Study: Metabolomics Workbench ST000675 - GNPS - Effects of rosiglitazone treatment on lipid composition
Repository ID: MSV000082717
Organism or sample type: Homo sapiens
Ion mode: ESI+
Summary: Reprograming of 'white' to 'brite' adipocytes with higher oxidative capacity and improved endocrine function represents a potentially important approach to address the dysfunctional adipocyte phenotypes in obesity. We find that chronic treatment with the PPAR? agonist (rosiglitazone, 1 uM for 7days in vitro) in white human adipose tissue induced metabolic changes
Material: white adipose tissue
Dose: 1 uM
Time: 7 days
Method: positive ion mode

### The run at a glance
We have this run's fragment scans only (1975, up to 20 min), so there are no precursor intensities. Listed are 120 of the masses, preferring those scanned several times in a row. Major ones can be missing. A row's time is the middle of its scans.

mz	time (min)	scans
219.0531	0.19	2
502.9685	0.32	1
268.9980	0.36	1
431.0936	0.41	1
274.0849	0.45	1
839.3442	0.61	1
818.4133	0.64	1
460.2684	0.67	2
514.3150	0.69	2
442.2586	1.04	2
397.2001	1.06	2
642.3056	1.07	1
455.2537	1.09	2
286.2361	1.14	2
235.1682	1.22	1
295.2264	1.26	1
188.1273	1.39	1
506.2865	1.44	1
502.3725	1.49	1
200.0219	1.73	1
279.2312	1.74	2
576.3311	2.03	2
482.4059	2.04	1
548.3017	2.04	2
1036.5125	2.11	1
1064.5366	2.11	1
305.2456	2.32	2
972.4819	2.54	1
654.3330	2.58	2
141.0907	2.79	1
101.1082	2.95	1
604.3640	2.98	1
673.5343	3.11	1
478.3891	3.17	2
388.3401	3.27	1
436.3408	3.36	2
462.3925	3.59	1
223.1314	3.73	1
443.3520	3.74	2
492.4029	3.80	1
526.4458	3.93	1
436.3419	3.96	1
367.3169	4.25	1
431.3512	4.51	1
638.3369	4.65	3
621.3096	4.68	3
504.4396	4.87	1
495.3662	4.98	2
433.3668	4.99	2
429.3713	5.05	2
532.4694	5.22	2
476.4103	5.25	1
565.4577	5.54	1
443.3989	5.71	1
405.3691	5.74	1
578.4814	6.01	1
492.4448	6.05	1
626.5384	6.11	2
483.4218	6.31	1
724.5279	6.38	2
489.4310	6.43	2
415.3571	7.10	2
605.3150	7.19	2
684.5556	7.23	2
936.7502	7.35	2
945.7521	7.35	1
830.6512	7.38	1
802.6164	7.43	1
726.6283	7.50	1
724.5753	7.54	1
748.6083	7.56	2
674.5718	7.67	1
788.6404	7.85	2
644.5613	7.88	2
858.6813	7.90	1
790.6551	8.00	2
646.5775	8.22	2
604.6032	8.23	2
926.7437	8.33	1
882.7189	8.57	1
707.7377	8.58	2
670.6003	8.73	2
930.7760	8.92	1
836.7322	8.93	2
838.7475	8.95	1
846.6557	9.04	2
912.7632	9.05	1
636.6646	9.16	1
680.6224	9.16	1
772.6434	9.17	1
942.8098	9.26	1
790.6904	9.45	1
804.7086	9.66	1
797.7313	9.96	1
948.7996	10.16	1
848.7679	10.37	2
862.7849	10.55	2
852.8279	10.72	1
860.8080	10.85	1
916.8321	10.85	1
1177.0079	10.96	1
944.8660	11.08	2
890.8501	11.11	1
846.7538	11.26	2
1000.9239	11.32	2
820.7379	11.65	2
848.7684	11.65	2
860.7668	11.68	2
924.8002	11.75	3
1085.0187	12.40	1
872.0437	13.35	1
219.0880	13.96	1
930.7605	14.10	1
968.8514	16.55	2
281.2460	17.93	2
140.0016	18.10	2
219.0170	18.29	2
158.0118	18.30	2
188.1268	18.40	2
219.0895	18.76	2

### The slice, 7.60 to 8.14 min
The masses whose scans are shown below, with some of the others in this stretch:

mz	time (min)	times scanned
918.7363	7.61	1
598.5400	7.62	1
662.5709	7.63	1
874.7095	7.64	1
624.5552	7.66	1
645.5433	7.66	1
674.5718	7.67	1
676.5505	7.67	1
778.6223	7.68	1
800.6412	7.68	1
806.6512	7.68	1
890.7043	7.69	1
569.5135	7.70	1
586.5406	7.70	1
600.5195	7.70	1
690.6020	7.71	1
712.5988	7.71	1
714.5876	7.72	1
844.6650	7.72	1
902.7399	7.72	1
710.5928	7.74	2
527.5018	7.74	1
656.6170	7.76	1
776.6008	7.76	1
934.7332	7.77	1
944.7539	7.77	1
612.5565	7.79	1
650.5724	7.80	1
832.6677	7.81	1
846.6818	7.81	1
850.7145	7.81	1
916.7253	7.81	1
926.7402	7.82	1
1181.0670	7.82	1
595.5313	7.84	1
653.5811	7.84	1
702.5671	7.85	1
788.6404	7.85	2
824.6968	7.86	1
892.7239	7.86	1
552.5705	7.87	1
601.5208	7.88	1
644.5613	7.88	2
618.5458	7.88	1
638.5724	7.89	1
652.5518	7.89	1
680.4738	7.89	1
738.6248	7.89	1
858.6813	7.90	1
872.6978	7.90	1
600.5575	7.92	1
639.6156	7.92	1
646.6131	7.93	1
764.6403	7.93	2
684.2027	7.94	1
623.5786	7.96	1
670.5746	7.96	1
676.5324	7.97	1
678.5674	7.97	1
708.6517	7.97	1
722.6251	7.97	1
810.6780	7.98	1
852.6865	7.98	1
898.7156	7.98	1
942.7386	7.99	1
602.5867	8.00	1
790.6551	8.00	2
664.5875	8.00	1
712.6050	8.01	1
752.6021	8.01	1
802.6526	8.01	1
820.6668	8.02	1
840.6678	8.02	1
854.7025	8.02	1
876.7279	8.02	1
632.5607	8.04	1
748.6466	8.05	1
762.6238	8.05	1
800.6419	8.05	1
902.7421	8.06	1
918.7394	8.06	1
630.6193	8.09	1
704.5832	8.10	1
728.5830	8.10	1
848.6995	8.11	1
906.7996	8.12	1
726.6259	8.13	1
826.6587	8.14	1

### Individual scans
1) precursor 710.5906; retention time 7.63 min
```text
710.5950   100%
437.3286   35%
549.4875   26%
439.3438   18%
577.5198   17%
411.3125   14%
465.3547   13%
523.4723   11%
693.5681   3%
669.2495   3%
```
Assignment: Ion formula probably C42H80NO7+.

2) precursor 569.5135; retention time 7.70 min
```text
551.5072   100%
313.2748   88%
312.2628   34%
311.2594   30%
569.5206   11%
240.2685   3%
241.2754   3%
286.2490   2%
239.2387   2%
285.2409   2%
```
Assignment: Ion formula probably C35H69O5+.

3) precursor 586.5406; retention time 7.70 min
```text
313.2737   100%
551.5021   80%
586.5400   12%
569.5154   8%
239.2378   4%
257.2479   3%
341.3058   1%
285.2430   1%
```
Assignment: diacylglycerol; DG 16:0_16:0; C35H68O5; [M+NH4]+.

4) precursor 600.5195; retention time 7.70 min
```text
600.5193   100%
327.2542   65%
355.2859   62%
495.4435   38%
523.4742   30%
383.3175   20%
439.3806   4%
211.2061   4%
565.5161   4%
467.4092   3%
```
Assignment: [M+NH4]+ of TG 32:0, C35H66O6 (rule-based lipid annotation).

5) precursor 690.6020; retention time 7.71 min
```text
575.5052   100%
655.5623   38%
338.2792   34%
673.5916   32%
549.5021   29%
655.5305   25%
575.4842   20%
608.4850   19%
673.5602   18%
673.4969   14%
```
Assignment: Ion formula probably C43H80NO5+.

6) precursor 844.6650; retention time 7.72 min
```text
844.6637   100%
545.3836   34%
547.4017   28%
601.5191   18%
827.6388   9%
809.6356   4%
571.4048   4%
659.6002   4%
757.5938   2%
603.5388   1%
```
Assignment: Neutral losses: NH3 to 827.6388, H2O + NH3 to 809.6356. Ion formula probably C51H90NO8+.

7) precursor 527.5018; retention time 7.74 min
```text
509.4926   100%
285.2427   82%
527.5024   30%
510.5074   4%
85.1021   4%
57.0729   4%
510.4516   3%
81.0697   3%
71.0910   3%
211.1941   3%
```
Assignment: Composition C33H67O4+; not identified further.

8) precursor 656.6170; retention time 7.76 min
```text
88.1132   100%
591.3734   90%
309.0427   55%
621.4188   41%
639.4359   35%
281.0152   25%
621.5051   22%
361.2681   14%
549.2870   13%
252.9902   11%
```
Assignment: Probably Cer 40:0;O4, C40H81NO5, as [M+H]+.

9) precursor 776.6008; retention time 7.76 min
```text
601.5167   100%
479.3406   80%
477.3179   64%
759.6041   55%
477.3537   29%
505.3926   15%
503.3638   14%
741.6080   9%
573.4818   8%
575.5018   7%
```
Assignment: Ion formula probably C46H82NO8+.

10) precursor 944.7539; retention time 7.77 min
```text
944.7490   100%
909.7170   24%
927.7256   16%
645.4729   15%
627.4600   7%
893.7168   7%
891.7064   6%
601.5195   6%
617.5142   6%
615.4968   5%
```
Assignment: Neutral losses: NH3 to 927.7256, H2O + NH3 to 909.7170. Ion formula probably C57H102NO9+.

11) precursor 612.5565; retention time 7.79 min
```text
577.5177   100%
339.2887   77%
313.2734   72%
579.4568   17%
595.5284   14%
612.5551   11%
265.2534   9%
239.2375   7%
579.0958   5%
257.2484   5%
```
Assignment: diacylglycerol; DG 16:0_18:1; C37H70O5; [M+NH4]+.

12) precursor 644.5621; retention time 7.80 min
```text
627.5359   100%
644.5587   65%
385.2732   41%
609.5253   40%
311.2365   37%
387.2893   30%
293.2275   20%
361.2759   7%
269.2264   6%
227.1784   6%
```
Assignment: Neutral losses: NH3 to 627.5359, H2O + NH3 to 609.5253. Ion formula probably C41H74NO4+.

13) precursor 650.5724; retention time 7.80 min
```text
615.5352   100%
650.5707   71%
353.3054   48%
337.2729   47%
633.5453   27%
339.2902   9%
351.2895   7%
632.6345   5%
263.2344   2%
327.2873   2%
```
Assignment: The fragments point to diacylglycerol: DG 18:2_19:1, C40H72O5, [M+NH4]+.

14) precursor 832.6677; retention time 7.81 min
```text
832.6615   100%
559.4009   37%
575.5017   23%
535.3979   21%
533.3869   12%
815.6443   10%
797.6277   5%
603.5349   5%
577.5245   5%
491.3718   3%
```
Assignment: Neutral losses: NH3 to 815.6443. Ion formula probably C50H90NO8+.

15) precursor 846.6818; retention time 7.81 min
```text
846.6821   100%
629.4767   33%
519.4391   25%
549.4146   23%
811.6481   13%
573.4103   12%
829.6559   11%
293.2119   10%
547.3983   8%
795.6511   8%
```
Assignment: Neutral losses: NH3 to 829.6559, H2O + NH3 to 811.6481. Ion formula probably C51H92NO8+.

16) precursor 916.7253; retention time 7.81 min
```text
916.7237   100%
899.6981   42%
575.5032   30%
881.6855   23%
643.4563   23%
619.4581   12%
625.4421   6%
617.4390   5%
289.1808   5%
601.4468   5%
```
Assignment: Neutral losses: NH3 to 899.6981, H2O + NH3 to 881.6855. Ion formula probably C55H98NO9+.

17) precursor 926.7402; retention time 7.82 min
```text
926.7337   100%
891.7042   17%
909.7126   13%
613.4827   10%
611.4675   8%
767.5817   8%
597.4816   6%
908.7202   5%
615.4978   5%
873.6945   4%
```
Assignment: Neutral losses: NH3 to 909.7126, H2O + NH3 to 891.7042.

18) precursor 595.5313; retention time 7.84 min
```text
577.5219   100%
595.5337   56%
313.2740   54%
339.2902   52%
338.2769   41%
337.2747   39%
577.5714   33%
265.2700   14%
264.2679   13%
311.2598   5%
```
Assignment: Elutes with scan 11, and together they fit one molecule, C37H70O5, as [M+NH4]+ there and [M+H]+ here. The ion is then C37H71O5+.

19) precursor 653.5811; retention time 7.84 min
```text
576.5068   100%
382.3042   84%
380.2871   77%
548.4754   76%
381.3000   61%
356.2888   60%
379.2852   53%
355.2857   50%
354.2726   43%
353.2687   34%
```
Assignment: Composition C39H77N2O5+; not identified further. This ion alone may not settle the call.

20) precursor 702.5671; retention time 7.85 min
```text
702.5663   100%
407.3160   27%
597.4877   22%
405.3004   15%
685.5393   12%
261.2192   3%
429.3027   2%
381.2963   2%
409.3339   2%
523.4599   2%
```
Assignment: C43H76NO6+; most likely C43H72O6 as [M+NH4]+. No structure assigned. Likely class: Glycerolipids.

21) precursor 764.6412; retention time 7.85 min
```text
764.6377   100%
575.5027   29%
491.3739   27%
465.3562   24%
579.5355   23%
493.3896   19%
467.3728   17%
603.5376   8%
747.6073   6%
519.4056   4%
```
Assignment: Precursor ion composition C46H86NO7+; no structure assigned.

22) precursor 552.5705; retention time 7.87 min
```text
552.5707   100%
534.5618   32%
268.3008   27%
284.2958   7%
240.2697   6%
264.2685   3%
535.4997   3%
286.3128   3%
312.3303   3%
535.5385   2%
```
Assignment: C36H74NO2+; most likely C36H73NO2 as [M+H]+. No structure assigned.

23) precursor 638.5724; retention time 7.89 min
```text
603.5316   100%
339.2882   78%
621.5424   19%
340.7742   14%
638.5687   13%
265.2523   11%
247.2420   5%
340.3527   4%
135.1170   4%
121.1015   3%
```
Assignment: DG 18:1_18:1, C39H72O5, [M+NH4]+; diacylglycerol by its class-specific fragments. Double-bond positions are not determined.

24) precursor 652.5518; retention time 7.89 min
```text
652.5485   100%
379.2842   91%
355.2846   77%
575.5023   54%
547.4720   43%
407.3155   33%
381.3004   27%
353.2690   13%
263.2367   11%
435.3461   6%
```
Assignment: Lipid: TG 36:2 (C39H70O6, [M+NH4]+).

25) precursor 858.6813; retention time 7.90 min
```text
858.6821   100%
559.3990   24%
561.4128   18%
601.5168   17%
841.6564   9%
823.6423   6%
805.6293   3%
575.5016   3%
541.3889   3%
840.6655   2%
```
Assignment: Neutral losses: NH3 to 841.6564, H2O + NH3 to 823.6423. Ion formula probably C52H92NO8+.

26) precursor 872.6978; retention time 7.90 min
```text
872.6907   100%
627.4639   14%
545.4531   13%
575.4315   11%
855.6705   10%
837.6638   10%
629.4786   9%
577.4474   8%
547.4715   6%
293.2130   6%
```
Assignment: Neutral losses: NH3 to 855.6705, H2O + NH3 to 837.6638. C53H94NO8+; most likely C53H90O8 as [M+NH4]+. No structure assigned.

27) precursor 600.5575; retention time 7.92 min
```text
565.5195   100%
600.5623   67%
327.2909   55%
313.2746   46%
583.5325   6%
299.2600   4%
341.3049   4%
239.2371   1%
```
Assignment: Lipid: DG 16:0_17:0 (C36H70O5, [M+NH4]+).

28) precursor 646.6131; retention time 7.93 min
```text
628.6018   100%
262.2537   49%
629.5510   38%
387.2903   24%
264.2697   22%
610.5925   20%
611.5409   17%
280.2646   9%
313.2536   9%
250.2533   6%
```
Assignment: C42H80NO3+; most likely C42H79NO3 as [M+H]+. No structure assigned. Likely class: Sphingolipids.

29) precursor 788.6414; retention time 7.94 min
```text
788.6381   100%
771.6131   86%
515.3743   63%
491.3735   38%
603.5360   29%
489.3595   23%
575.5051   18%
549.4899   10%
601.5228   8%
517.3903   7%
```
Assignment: Neutral losses: NH3 to 771.6131. Ion formula probably C48H86NO7+.

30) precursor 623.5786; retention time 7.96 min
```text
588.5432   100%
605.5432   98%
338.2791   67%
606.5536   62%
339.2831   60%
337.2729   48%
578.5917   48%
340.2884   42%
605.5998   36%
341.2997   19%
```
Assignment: Neutral losses: NH3 to 606.5536, H2O + NH3 to 588.5432.

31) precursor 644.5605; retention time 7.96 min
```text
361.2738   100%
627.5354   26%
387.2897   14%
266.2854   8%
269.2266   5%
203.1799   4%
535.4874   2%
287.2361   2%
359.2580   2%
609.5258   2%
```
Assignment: Neutral losses: NH3 to 627.5354. Ion formula probably C41H74NO4+.

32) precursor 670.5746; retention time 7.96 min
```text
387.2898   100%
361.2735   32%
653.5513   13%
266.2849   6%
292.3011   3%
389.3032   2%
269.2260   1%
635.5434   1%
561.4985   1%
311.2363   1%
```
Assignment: C43H76NO4+; most likely C43H72O4 as [M+NH4]+. No structure assigned.

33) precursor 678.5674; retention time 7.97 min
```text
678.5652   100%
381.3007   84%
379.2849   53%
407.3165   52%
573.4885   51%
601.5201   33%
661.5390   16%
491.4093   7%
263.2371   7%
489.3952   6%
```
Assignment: Level 3: TG 38:3 | C41H72O6 | [M+NH4]+.

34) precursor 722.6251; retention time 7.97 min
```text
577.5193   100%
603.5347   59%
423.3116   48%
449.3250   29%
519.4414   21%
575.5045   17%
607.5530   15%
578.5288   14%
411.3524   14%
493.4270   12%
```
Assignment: Level 3: TG 41:2 | C44H80O6 | [M+NH4]+. Sum composition; the individual chains are not resolved.

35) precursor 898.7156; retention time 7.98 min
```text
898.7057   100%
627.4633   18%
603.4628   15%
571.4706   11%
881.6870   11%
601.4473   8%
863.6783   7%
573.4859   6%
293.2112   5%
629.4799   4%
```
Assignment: Neutral losses: NH3 to 881.6870, H2O + NH3 to 863.6783.

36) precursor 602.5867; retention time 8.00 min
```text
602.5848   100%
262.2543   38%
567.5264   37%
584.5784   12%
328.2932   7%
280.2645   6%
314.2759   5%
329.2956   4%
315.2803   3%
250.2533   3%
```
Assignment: Neutral losses: H2O to 584.5784. A weak lead: Cer 40:2;O2, C40H77NO3, [M+H-H2O]+.

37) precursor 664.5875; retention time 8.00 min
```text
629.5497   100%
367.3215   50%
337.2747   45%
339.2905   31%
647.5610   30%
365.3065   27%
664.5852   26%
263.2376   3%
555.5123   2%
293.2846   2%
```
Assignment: Lipid: DG 38:3 (C41H74O5, [M+NH4]+).

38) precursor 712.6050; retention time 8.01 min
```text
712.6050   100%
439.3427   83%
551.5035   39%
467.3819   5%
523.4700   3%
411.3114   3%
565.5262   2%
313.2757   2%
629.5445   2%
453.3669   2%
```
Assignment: Ion formula probably C42H82NO7+.

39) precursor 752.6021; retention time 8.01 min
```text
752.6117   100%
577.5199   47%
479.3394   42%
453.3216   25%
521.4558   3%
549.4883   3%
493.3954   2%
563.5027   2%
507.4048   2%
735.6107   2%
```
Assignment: Tentative formulas, best first: C44H82NO8+, score 0.75.

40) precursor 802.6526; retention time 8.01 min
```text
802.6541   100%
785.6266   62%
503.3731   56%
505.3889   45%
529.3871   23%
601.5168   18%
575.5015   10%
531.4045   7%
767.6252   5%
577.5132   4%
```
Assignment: Neutral losses: NH3 to 785.6266. Ion formula probably C49H88NO7+. This ion alone may not settle the call.

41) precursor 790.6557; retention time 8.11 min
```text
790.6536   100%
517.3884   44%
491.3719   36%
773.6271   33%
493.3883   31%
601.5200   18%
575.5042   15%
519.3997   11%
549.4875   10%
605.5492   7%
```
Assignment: Neutral losses: NH3 to 773.6271. Ion formula probably C48H88NO7+.

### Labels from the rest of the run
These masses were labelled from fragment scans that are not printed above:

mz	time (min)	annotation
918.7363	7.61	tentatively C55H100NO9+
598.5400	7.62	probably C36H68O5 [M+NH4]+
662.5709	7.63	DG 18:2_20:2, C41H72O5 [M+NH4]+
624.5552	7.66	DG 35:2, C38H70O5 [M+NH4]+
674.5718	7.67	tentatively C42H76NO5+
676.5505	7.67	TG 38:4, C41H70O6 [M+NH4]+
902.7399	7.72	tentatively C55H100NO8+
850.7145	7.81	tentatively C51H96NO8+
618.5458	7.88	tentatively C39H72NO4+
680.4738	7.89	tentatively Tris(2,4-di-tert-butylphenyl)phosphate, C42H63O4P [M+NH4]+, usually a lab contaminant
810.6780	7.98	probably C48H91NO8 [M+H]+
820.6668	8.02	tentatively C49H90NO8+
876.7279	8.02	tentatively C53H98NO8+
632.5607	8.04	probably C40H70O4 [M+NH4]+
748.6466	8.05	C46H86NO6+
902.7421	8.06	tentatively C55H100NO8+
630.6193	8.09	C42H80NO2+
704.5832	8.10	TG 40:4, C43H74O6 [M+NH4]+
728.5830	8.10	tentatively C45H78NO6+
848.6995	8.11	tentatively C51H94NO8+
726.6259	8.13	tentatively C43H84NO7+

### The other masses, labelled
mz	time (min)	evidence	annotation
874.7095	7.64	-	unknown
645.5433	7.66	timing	probably [M+H]+ of the molecule that gives 662.5709 (DG 18:2_20:2)
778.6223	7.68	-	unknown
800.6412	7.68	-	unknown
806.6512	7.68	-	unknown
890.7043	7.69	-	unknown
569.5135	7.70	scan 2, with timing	probably [M+H]+ of the molecule that gives 586.5406 (DG 16:0_16:0)
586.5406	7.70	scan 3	DG 16:0_16:0, C35H68O5 [M+NH4]+
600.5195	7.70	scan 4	TG 32:0, C35H66O6 [M+NH4]+
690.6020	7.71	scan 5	tentatively C43H80NO5+
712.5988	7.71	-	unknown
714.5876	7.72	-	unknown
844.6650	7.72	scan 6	tentatively C51H90NO8+
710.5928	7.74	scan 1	tentatively C42H80NO7+
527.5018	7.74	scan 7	C33H67O4+
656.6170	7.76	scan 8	likely Cer 40:0;O4, C40H81NO5 [M+H]+
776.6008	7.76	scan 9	tentatively C46H82NO8+
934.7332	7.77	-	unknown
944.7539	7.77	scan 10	tentatively C57H102NO9+
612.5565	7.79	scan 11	DG 16:0_18:1, C37H70O5 [M+NH4]+
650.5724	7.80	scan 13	DG 18:2_19:1, C40H72O5 [M+NH4]+
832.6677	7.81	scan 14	tentatively C50H90NO8+
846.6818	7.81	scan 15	tentatively C51H92NO8+
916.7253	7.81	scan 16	tentatively C55H98NO9+
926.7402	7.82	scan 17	unknown
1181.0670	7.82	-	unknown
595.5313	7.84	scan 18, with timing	probably [M+H]+ of the molecule that gives 612.5565 (DG 16:0_18:1)
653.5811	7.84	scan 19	probably C39H77N2O5+
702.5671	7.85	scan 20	probably C43H72O6 [M+NH4]+
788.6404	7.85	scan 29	tentatively C48H86NO7+
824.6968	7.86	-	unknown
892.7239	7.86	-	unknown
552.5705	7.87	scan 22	probably C36H73NO2 [M+H]+
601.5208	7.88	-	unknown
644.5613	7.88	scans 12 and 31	tentatively C41H74NO4+
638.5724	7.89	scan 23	DG 18:1_18:1, C39H72O5 [M+NH4]+
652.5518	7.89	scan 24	TG 36:2, C39H70O6 [M+NH4]+
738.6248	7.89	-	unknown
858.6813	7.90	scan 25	tentatively C52H92NO8+
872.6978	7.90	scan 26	probably C53H90O8 [M+NH4]+
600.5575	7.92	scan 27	DG 16:0_17:0, C36H70O5 [M+NH4]+
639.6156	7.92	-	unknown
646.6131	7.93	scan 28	probably C42H79NO3 [M+H]+
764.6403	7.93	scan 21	C46H86NO7+
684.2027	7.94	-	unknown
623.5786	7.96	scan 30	unknown
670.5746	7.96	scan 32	probably C43H72O4 [M+NH4]+
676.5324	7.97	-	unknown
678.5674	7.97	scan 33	TG 38:3, C41H72O6 [M+NH4]+
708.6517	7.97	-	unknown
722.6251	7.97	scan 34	TG 41:2, C44H80O6 [M+NH4]+
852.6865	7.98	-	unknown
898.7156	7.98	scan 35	unknown
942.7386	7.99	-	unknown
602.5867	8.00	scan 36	tentatively Cer 40:2;O2, C40H77NO3 [M+H-H2O]+
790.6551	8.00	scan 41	tentatively C48H88NO7+
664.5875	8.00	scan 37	DG 38:3, C41H74O5 [M+NH4]+
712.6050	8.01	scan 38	tentatively C42H82NO7+
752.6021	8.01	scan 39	unknown
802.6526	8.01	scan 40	tentatively C49H88NO7+
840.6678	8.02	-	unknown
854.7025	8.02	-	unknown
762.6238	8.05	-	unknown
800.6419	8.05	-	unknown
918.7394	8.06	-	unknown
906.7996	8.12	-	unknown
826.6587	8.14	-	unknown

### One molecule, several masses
- At 7.63 min, 2 masses probably come from one molecule, DG 18:2_20:2 (C41H72O5): 662.5709 [M+NH4]+ and 645.5433 [M+H]+.
- At 7.70 min, 2 masses probably come from one molecule, DG 16:0_16:0 (C35H68O5): 586.5406 [M+NH4]+ and 569.5135 [M+H]+.
- At 7.79 min, 2 masses probably come from one molecule, DG 16:0_18:1 (C37H70O5): 612.5565 [M+NH4]+ and 595.5313 [M+H]+.